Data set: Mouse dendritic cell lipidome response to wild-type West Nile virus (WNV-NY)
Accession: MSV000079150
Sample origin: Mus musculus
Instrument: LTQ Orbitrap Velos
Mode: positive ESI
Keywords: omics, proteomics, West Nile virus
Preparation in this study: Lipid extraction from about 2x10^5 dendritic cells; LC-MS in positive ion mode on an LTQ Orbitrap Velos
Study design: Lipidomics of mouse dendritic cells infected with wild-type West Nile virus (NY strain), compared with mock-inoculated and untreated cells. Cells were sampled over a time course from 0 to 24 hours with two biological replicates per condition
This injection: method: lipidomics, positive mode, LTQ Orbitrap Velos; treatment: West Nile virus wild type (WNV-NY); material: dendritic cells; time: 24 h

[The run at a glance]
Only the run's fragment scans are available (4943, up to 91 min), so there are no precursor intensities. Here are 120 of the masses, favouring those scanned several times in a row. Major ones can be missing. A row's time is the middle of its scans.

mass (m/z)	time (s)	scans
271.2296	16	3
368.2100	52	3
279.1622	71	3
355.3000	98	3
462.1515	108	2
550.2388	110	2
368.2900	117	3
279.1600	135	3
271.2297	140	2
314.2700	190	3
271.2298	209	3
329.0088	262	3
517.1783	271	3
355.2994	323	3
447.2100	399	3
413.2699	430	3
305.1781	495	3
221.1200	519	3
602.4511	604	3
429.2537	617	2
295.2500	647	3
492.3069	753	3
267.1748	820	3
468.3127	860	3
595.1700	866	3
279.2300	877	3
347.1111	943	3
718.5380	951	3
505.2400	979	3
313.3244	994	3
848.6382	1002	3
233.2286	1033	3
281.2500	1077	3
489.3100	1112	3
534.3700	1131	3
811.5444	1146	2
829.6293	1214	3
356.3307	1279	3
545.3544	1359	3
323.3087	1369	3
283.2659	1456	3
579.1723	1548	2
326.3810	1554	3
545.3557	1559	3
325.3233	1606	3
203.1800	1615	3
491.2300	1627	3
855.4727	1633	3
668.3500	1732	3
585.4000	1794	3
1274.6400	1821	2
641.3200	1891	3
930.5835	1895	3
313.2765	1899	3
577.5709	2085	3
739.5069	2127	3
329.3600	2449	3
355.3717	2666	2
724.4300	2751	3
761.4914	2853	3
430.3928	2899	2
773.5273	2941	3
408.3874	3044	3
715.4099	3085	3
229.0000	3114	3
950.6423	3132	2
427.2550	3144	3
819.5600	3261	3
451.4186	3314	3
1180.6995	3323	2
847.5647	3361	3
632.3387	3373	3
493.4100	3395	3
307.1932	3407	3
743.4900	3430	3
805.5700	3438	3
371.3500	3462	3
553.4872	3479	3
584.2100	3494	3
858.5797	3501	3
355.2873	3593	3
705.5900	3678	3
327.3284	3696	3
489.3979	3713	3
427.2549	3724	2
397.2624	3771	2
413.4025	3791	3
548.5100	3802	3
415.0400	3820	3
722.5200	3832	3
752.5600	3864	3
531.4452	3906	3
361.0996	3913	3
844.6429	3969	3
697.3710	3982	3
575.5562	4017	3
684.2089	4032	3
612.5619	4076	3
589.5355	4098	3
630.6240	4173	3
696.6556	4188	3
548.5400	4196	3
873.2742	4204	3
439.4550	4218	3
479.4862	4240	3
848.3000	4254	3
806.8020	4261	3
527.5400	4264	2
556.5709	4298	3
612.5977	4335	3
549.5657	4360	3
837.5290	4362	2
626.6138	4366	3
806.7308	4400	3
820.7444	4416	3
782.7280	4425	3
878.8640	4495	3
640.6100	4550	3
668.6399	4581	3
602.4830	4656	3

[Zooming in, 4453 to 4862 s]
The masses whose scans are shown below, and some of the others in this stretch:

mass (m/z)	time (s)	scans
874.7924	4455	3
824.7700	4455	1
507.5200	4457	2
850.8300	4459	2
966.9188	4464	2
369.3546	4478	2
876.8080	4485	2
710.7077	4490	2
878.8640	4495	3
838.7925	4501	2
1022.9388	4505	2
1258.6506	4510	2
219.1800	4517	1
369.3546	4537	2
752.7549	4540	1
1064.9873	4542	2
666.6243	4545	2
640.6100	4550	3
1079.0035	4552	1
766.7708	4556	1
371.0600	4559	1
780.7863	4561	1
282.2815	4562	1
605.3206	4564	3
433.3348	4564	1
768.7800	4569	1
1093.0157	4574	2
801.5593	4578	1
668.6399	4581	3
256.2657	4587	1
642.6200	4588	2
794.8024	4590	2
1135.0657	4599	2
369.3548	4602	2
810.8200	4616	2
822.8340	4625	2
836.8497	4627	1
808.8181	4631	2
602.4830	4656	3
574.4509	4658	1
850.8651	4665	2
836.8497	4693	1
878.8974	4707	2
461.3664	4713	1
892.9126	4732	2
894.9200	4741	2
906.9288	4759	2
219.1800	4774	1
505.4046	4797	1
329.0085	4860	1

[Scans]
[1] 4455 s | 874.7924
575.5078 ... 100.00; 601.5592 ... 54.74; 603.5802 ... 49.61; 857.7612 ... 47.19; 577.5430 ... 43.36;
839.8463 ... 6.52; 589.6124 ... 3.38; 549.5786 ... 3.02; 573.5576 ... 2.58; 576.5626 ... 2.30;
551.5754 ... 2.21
Tentative composition C55H104NO6+.
Peaks: 575.5078 C37H67O4+ | 601.5592 C40H73O3+

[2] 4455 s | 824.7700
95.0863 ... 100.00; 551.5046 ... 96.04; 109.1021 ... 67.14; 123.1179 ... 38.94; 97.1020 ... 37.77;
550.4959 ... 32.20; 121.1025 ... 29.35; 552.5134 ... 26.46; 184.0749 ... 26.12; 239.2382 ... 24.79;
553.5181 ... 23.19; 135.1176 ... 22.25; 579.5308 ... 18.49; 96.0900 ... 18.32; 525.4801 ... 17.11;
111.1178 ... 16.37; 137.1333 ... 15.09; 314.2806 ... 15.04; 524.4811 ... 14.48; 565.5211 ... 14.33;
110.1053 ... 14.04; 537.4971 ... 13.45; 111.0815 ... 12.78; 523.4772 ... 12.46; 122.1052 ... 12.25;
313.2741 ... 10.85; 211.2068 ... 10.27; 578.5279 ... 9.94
By mass alone: 137.1333 C10H17+, 135.1176 C10H15+, 123.1179 C9H15+, 121.1025 C9H13+, 111.1178 C8H15+, 111.0815 C7H11O+, 109.1021 C8H13+, 97.1020 C7H13+, 95.0863 C7H11+.

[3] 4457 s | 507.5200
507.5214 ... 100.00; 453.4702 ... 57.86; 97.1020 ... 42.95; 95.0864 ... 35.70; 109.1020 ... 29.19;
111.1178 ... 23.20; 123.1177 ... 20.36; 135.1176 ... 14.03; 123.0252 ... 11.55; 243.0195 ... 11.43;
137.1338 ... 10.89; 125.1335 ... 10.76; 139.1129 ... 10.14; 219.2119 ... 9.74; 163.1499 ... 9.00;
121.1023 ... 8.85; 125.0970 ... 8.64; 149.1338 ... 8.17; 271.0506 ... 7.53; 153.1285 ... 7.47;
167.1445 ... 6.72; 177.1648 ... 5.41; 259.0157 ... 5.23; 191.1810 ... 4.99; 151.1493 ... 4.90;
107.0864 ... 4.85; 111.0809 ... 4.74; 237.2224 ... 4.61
Formula candidates: C34H67O2+ 0.41. By mass alone: 167.1445 C11H19O+, 163.1499 C12H19+, 153.1285 C10H17O+, 151.1493 C11H19+, 149.1338 C11H17+, 139.1129 C9H15O+, 137.1338 C10H17+, 135.1176 C10H15+, 125.1335 C9H17+, 125.0970 C8H13O+, 123.1177 C9H15+, 121.1023 C9H13+, 111.1178 C8H15+, 109.1020 C8H13+, 107.0864 C8H11+, 97.1020 C7H13+, 95.0864 C7H11+.

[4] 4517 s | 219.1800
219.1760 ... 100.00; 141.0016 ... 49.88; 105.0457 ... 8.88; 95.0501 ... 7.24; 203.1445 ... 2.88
Unassigned.

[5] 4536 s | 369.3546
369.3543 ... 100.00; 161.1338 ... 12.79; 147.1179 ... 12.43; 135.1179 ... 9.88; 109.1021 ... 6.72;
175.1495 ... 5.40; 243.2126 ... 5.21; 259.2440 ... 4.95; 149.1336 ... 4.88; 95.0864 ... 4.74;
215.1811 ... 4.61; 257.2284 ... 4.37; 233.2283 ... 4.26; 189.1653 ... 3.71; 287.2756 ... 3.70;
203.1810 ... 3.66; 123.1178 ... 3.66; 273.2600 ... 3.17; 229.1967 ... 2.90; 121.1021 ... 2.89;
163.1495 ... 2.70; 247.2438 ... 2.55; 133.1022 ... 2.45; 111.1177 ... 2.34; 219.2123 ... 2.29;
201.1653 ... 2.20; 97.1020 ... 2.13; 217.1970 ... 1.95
Ion formula C27H45+; adduct and structure open. Estimated probability 1.00. Likely class: Steroids and steroid derivatives.
Peaks: 95.0864 C7H11+ | 97.1020 C7H13+ | 109.1021 C8H13+ | 111.1177 C8H15+ | 121.1021 C9H13+ | 123.1178 C9H15+ | 133.1022 C10H13+ | 135.1179 C10H15+ | 147.1179 C11H15+ | 149.1336 C11H17+ | 161.1338 C12H17+ | 163.1495 C12H19+ | 175.1495 C13H19+ | 189.1653 C14H21+ | 201.1653 C15H21+ | 203.1810 C15H23+ | 215.1811 C16H23+ | 217.1970 C16H25+ | 219.2123 C16H27+ | 229.1967 C17H25+ | 233.2283 C17H29+ | 243.2126 C18H27+ | 247.2438 C18H31+ | 257.2284 C19H29+ | 259.2440 C19H31+ | 273.2600 C20H33+ (C7H12 lost) | 287.2756 C21H35+ (C6H10 lost) | 369.3543 precursor

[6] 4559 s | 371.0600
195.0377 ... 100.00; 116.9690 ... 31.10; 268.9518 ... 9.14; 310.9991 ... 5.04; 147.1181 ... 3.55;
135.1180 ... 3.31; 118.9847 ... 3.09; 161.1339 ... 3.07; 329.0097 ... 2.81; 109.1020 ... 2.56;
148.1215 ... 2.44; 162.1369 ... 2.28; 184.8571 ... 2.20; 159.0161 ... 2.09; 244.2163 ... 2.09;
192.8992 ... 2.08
Reads as metal adduct ion. Estimated probability 0.78.

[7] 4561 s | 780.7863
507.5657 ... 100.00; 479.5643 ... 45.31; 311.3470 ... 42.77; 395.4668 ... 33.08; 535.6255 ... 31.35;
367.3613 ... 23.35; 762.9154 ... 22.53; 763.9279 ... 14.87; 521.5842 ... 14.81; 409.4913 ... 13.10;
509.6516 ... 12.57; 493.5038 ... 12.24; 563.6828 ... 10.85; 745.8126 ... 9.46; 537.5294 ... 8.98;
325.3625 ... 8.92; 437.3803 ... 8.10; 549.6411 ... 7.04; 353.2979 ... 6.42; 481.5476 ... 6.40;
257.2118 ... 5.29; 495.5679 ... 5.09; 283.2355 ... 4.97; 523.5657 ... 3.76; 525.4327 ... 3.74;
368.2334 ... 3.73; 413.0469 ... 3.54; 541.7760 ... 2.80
Tentative composition C50H102NO4+. A better scan would help confirm this. Some main peaks are unassigned, so the spectrum may be mixed.

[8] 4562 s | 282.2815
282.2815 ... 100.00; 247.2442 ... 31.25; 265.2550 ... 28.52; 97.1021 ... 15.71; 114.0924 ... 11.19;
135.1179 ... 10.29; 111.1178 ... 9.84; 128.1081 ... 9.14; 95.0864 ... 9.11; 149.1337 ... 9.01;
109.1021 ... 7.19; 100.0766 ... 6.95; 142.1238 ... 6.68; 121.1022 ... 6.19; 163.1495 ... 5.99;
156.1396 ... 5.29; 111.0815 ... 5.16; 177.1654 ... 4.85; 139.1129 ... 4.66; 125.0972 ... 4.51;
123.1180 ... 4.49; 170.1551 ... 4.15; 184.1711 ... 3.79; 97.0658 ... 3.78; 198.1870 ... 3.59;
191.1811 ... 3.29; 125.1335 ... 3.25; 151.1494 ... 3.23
Tentatively the lipid FA 18:1 amide (C18H35NO, [M+H]+). Estimated probability 0.53.
Peaks: 95.0864 C7H11+ | 97.0658 C6H9O+ | 97.1021 C7H13+ | 100.0766 C5H10NO+ | 109.1021 C8H13+ | 111.0815 C7H11O+ | 111.1178 C8H15+ | 114.0924 C6H12NO+ | 121.1022 C9H13+ | 123.1180 C9H15+ | 125.0972 C8H13O+ | 125.1335 C9H17+ | 128.1081 C7H14NO+ | 135.1179 C10H15+ | 139.1129 C9H15O+ | 142.1238 C8H16NO+ | 149.1337 C11H17+ | 151.1494 C11H19+ | 156.1396 C9H18NO+ | 170.1551 C10H20NO+ | 184.1711 C11H22NO+ (C7H14 lost) | 198.1870 C12H24NO+ (C6H12 lost) | 247.2442 C18H31+ (H2O + NH3 lost) | 265.2550 C18H33O+ (NH3 lost) | 282.2815 precursor

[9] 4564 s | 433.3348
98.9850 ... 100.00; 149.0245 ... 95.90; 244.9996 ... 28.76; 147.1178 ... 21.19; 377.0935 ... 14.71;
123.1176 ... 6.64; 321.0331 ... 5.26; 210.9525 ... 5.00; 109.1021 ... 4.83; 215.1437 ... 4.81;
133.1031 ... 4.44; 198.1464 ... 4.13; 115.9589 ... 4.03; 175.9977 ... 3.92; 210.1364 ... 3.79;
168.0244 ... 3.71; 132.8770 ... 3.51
By mass alone: 147.1178 C11H15+, 123.1176 C9H15+.

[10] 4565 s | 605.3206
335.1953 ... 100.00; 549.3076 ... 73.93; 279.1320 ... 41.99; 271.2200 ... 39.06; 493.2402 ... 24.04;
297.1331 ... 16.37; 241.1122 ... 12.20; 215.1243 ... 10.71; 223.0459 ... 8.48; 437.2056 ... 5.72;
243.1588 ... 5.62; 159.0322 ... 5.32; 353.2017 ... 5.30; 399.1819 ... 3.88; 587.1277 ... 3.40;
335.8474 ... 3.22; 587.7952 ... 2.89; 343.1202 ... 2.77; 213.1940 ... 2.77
Likely Bis (2,4-di-tert-butylphenyl) pentaerythritol diphosphite, CC(C)(C)c1ccc(OP2OCC3(CO2)COP(Oc2ccc(C(C)(C)C)cc2C(C)(C)C)OC3)c(C(C)(C)C)c1 (C33H50O6P2, [M+H]+). Estimated probability 0.73. Likely class: Benzene and substituted derivatives. A better scan would help confirm this.
Chance of each structure for C33H50O6P2 [M+H]+: Bis (2,4-di-tert-butylphenyl) pentaerythritol diphosphite, CC(C)(C)c1ccc(OP2OCC3(CO2)COP(Oc2ccc(C(C)(C)C)cc2C(C)(C)C)OC3)c(C(C)(C)C)c1: 73% | other: 27%
Peaks: 437.2056 C23H35O4P2+

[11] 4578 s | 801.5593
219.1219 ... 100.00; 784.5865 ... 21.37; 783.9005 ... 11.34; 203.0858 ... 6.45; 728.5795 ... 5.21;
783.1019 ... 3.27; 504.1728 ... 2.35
Tentative composition C48H73N4O6+. A better scan would help confirm this.

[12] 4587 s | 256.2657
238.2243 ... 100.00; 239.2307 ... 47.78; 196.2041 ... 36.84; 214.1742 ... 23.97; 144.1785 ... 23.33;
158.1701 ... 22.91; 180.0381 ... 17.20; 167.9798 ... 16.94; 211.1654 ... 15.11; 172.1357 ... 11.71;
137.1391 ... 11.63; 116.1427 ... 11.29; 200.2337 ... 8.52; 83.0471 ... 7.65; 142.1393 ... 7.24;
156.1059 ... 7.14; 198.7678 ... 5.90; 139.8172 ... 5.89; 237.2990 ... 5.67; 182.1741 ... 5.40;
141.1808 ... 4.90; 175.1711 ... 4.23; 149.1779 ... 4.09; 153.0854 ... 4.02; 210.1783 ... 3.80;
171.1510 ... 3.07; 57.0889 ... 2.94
Tentative composition C16H34NO+. Some main peaks are unassigned, so the spectrum may be mixed.

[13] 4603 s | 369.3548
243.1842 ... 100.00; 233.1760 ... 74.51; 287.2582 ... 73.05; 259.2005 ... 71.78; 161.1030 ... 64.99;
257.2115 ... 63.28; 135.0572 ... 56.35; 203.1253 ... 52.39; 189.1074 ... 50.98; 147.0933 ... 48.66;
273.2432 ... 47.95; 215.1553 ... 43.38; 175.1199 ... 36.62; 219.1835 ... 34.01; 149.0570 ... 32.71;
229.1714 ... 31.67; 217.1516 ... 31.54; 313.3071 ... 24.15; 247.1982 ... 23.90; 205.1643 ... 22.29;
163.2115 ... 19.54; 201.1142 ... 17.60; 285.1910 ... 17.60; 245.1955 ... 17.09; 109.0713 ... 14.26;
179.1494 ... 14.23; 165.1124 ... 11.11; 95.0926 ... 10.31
Ion formula C27H45+; adduct and structure open. A better scan would help confirm this. Some main peaks are unassigned, so the spectrum may be mixed.

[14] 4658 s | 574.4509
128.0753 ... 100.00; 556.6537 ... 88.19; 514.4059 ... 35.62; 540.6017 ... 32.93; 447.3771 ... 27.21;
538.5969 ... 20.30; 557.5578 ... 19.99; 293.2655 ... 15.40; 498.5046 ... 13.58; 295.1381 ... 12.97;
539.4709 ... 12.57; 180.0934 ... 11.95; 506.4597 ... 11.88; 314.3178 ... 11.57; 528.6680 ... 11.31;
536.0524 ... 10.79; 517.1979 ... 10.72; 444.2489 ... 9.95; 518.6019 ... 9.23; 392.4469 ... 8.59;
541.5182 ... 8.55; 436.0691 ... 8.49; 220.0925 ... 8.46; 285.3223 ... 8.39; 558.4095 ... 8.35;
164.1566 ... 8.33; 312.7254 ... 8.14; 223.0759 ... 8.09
Tentative composition C35H60NO5+. Some main peaks are unassigned, so the spectrum may be mixed.

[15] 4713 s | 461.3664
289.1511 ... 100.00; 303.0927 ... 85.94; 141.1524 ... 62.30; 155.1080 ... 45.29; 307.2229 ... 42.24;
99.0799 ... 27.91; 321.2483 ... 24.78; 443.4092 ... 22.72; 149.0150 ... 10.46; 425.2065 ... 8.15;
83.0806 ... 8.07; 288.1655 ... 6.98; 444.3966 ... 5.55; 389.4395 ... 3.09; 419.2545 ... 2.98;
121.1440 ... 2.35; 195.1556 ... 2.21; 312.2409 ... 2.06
Tentative composition C29H49O4+. Some main peaks are unassigned, so the spectrum may be mixed.

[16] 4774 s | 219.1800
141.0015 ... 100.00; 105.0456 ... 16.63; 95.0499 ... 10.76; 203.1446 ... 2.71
No confident match or formula.

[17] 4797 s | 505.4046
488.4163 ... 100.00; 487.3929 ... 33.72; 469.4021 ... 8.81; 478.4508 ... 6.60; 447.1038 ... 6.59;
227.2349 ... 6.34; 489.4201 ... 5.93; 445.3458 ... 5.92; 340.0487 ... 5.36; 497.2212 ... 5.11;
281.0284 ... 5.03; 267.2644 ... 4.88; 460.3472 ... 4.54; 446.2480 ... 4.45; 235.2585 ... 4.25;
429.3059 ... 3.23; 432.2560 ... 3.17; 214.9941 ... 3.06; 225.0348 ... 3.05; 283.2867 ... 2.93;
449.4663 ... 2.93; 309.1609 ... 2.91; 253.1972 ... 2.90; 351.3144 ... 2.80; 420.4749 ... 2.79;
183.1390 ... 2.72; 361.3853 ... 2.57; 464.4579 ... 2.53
Tentative composition C30H53N2O4+.

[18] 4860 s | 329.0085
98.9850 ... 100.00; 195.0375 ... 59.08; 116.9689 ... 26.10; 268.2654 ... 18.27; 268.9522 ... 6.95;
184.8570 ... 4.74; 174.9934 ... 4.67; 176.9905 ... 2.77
Tentative composition C9H19Cl3O4P+. What was isolated is the M+2 isotope of that ion.

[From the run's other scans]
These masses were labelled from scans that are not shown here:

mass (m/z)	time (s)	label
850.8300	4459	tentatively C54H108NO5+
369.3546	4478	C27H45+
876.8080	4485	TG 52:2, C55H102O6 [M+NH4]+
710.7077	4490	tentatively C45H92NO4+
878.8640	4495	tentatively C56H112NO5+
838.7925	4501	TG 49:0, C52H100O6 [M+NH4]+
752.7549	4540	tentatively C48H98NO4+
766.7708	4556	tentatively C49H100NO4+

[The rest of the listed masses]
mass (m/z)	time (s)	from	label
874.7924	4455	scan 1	tentatively C55H104NO6+
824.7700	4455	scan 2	unknown
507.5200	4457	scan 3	unknown
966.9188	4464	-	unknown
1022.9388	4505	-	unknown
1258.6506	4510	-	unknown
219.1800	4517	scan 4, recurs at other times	unknown (perhaps background, or a peak's tail)
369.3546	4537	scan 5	C27H45+
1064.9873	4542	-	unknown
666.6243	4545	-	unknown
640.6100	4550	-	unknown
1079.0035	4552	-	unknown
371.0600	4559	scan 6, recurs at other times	probably a metal adduct ion (perhaps background, or a peak's tail)
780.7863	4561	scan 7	tentatively C50H102NO4+ (the spectrum may be mixed)
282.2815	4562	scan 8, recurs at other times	tentatively FA 18:1 amide, C18H35NO [M+H]+, usually a lab contaminant (perhaps background, or a peak's tail)
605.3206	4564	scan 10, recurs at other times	likely Bis (2,4-di-tert-butylphenyl) pentaerythritol diphosphite, C33H50O6P2 [M+H]+, usually a lab contaminant (perhaps background, or a peak's tail)
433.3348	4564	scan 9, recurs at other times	unknown (perhaps background, or a peak's tail)
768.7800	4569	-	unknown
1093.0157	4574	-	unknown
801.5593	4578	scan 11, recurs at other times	tentatively C48H73N4O6+ (perhaps background, or a peak's tail)
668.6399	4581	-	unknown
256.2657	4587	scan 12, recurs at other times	tentatively C16H34NO+ (the spectrum may be mixed) (perhaps background, or a peak's tail)
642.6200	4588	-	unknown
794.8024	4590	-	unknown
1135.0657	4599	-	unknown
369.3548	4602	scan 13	probably C27H45+ (the spectrum may be mixed)
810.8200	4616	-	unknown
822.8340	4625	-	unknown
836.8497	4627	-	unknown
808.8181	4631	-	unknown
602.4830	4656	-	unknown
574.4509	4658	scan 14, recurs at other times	tentatively C35H60NO5+ (the spectrum may be mixed) (perhaps background, or a peak's tail)
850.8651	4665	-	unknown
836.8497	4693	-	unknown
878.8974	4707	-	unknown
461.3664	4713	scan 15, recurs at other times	tentatively C29H49O4+ (the spectrum may be mixed) (perhaps background, or a peak's tail)
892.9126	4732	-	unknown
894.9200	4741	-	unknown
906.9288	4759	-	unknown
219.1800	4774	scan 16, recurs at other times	unknown (perhaps background, or a peak's tail)
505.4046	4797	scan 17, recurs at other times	tentatively C30H53N2O4+ (perhaps background, or a peak's tail)
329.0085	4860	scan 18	perhaps an isotope peak of C9H19Cl3O4P+